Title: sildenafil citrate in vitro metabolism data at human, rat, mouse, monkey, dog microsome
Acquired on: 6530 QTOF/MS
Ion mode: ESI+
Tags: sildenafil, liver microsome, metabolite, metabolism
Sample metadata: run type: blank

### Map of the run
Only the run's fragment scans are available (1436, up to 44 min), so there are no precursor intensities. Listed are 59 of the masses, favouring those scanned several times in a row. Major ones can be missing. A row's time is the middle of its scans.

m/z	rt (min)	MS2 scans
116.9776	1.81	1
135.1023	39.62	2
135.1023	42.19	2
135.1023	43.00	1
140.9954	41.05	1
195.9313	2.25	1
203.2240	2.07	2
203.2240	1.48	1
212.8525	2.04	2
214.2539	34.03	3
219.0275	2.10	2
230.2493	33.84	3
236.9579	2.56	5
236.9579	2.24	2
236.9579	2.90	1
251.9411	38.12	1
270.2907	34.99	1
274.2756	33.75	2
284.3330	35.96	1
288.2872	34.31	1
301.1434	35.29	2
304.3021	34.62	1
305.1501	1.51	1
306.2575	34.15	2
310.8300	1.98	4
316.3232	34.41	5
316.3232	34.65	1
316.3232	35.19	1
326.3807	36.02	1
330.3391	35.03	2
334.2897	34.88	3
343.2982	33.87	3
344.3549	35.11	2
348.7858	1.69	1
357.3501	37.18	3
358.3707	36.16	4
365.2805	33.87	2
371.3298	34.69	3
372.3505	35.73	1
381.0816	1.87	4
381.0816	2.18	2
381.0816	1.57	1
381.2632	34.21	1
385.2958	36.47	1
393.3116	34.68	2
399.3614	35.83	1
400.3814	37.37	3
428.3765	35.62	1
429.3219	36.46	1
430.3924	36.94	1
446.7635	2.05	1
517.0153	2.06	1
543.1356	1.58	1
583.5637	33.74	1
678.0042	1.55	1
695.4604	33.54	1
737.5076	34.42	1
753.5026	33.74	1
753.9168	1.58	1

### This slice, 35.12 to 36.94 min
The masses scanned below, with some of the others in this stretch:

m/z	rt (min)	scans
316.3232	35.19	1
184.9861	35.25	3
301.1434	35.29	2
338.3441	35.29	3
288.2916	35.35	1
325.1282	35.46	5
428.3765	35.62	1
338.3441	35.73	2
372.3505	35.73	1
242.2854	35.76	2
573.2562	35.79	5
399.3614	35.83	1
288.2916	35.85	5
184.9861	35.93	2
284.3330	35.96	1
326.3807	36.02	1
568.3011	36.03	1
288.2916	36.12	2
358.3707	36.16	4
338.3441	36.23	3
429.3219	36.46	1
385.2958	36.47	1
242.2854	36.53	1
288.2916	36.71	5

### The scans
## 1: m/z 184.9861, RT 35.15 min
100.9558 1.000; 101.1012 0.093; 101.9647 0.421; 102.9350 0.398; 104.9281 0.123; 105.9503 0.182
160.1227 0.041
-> Reads as inorganic or metal-containing ion. Estimated probability 0.80.

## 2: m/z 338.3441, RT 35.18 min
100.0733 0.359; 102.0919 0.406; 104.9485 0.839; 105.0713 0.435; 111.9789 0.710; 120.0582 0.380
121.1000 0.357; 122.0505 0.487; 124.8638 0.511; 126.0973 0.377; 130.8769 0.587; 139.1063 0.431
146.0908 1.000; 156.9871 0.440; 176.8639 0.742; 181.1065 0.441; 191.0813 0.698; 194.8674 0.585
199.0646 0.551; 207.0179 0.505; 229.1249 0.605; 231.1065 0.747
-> Not annotated.

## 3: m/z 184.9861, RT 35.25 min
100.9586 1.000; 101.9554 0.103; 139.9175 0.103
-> Reads as inorganic or metal-containing ion. Estimated probability 0.80.

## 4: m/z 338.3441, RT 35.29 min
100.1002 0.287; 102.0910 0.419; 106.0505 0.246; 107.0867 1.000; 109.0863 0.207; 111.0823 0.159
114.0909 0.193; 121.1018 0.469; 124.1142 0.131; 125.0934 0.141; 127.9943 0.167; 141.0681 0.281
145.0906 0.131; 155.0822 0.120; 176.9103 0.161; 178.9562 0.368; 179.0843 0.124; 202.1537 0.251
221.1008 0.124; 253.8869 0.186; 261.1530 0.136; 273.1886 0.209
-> No confident match or formula.

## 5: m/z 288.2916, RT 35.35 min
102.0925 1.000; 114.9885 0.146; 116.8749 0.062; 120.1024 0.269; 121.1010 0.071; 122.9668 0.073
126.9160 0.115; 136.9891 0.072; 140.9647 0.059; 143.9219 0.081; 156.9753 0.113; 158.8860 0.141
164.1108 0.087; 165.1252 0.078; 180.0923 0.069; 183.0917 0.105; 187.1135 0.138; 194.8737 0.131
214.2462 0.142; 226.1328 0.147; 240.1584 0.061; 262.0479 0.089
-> Ion formula probably C17H38NO2+. Estimated probability 0.66.
Peak assignments: 121.1010 C9H13+; 120.1024 C5H14NO2+; 102.0925 C5H12NO+

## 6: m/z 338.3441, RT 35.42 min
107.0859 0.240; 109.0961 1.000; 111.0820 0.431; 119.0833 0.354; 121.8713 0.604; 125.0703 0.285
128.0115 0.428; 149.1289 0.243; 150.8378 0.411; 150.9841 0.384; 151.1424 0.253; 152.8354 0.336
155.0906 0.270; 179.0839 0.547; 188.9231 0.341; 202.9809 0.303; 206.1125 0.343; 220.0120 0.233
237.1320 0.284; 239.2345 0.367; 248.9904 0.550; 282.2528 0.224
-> No annotation.

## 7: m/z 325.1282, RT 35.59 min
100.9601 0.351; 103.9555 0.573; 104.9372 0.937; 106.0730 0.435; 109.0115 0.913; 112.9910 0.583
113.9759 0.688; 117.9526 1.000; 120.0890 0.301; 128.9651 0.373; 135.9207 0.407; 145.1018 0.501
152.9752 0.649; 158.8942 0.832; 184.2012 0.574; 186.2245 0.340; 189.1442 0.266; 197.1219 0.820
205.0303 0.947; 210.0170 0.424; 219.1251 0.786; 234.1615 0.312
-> No confident match or formula.

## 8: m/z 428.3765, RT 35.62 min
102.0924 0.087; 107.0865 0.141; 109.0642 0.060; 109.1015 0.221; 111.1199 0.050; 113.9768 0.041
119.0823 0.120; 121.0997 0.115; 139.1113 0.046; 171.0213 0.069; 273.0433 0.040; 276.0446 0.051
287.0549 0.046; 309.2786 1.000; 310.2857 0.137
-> Ion formula probably C25H50NO4+.

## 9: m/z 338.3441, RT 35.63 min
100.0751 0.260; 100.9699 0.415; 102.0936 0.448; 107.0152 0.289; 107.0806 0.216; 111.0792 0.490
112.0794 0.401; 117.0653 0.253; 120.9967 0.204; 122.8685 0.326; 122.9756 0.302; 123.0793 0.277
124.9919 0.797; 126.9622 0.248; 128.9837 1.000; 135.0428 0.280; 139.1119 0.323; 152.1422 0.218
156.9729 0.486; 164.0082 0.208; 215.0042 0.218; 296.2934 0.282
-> Not annotated.

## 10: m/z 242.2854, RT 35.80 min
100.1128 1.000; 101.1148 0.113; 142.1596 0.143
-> [M]+ of C16H36N; best candidate, uncertain: Tetrabutylammonium, CCCC[N+](CCCC)(CCCC)CCCC. Estimated probability 0.59. Class: Organonitrogen compounds.
Possible structures for C16H36N [M]+ (probability): Tetrabutylammonium, CCCC[N+](CCCC)(CCCC)CCCC, p=0.59; not listed, p=0.41
Peak assignments: 142.1596 C9H20N+; 100.1128 C6H14N+

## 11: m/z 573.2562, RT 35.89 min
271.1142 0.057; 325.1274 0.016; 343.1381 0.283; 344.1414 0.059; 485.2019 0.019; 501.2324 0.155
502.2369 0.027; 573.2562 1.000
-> Candidate ion formulas, none certain: C32H37N4O4S+ 0.11.

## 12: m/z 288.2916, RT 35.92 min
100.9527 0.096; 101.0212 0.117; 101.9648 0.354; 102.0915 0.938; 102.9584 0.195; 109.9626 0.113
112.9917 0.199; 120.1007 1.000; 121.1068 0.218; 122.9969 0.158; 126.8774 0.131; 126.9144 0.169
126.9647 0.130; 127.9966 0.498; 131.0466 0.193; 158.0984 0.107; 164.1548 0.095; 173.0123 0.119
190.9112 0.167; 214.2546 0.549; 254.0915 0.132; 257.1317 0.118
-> Ion formula probably C17H38NO2+. Some main peaks are unassigned, so the spectrum may be mixed.

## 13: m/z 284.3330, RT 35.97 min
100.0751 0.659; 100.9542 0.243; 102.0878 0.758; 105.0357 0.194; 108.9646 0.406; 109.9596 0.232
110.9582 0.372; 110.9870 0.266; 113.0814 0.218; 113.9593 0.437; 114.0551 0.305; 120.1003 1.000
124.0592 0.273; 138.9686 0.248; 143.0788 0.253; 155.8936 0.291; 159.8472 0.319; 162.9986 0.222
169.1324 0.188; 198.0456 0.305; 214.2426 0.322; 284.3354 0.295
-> No annotation.

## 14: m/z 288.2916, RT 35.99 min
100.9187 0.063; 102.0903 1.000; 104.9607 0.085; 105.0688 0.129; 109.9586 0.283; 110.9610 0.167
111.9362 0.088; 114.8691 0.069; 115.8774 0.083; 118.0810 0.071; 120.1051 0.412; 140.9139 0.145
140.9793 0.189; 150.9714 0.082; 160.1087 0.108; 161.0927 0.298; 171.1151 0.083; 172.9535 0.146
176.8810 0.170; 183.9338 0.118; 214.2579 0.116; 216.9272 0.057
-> Ion formula probably C17H38NO2+. A better scan would help confirm this. Some main peaks are unassigned, so the spectrum may be mixed.

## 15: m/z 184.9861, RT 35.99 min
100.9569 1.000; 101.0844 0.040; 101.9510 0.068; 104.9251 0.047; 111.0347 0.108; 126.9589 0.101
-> Reads as inorganic or metal-containing ion. Estimated probability 0.80.

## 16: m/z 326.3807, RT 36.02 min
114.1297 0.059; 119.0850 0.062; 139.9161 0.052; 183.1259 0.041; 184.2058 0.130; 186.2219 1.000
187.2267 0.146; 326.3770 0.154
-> Candidate ion formulas, none certain: C22H48N+ 0.08.

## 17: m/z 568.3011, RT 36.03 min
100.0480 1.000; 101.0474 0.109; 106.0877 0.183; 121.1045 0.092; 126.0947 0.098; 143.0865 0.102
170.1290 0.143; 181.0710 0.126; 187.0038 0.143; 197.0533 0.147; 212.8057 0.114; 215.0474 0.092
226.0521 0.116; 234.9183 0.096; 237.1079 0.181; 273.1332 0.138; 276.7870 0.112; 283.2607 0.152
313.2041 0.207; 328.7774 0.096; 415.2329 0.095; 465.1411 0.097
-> No confident match or formula.

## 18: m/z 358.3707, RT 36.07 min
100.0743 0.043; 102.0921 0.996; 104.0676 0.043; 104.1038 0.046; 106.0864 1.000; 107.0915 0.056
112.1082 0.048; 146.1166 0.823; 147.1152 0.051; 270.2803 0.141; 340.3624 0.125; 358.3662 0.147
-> Unassigned.

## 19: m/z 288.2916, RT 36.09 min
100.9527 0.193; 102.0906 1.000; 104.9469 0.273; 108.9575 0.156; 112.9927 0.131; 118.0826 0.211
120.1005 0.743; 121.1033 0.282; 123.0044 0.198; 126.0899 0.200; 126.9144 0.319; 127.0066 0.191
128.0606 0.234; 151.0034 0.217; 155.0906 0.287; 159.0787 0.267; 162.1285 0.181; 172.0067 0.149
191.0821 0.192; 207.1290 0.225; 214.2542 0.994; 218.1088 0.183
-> Ion formula probably C17H38NO2+. A better scan would help confirm this. Some main peaks are unassigned, so the spectrum may be mixed.

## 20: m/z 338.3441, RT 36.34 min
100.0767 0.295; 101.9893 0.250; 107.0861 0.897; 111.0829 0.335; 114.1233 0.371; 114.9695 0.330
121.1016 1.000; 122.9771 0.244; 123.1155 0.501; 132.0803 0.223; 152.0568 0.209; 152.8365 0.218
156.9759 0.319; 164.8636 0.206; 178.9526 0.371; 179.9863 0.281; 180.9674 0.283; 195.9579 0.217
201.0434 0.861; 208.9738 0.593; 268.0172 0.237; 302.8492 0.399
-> Unassigned.

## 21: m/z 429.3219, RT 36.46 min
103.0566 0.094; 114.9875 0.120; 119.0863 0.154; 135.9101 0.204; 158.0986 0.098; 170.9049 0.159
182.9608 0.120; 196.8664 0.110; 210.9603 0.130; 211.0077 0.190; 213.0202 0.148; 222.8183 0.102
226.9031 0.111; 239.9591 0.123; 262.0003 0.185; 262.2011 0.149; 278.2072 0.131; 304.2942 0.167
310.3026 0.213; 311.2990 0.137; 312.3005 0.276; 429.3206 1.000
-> Unknown.

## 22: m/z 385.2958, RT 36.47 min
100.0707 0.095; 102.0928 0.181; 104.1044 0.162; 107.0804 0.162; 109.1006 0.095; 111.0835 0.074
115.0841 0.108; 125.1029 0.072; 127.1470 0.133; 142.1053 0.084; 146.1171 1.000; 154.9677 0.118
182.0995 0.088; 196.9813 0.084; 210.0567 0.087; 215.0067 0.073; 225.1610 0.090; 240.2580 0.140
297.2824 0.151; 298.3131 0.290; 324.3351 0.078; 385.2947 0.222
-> Unknown.

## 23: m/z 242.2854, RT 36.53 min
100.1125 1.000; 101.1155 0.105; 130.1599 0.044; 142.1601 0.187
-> [M]+ of C16H36N; best candidate, uncertain: Tetrabutylammonium, CCCC[N+](CCCC)(CCCC)CCCC. Estimated probability 0.59. Class: Organonitrogen compounds.
Possible structures for C16H36N [M]+ (probability): Tetrabutylammonium, CCCC[N+](CCCC)(CCCC)CCCC, p=0.59; not listed, p=0.41
Peak assignments: 142.1601 C9H20N+; 130.1599 C8H20N+; 100.1125 C6H14N+

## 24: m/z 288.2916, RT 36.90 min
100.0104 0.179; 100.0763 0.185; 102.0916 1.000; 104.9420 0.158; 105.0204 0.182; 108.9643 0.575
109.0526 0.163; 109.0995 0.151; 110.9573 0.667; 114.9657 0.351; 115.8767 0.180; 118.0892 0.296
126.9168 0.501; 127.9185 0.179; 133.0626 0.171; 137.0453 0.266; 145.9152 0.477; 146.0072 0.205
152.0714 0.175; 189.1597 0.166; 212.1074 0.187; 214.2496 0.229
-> No confident match or formula.

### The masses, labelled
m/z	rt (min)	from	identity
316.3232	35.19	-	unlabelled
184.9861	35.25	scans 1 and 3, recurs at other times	probably an inorganic or metal-containing ion (perhaps background, or a peak's tail)
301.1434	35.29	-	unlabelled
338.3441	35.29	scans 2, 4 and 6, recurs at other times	unlabelled (perhaps background, or a peak's tail)
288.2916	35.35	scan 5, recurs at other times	tentatively C17H38NO2+ (perhaps background, or a peak's tail)
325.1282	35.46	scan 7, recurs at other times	unlabelled (perhaps background, or a peak's tail)
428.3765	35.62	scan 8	tentatively C25H50NO4+
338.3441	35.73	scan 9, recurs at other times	unlabelled (perhaps background, or a peak's tail)
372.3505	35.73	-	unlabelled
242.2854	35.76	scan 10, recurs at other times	tentatively Tetrabutylammonium, C16H36N [M]+, usually a lab contaminant (perhaps background, or a peak's tail)
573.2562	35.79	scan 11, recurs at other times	unlabelled (perhaps background, or a peak's tail)
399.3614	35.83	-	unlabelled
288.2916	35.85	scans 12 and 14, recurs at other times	tentatively C17H38NO2+ (the spectrum may be mixed) (perhaps background, or a peak's tail)
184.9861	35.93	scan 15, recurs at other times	probably an inorganic or metal-containing ion (perhaps background, or a peak's tail)
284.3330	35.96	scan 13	unlabelled
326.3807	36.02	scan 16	unlabelled
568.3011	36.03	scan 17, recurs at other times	unlabelled (perhaps background, or a peak's tail)
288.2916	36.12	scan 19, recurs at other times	tentatively C17H38NO2+ (the spectrum may be mixed) (perhaps background, or a peak's tail)
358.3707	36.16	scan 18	unlabelled
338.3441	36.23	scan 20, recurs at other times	unlabelled (perhaps background, or a peak's tail)
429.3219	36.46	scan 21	unlabelled
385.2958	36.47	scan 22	unlabelled
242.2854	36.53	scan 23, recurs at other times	tentatively Tetrabutylammonium, C16H36N [M]+, usually a lab contaminant (perhaps background, or a peak's tail)
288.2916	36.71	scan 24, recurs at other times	unlabelled (perhaps background, or a peak's tail)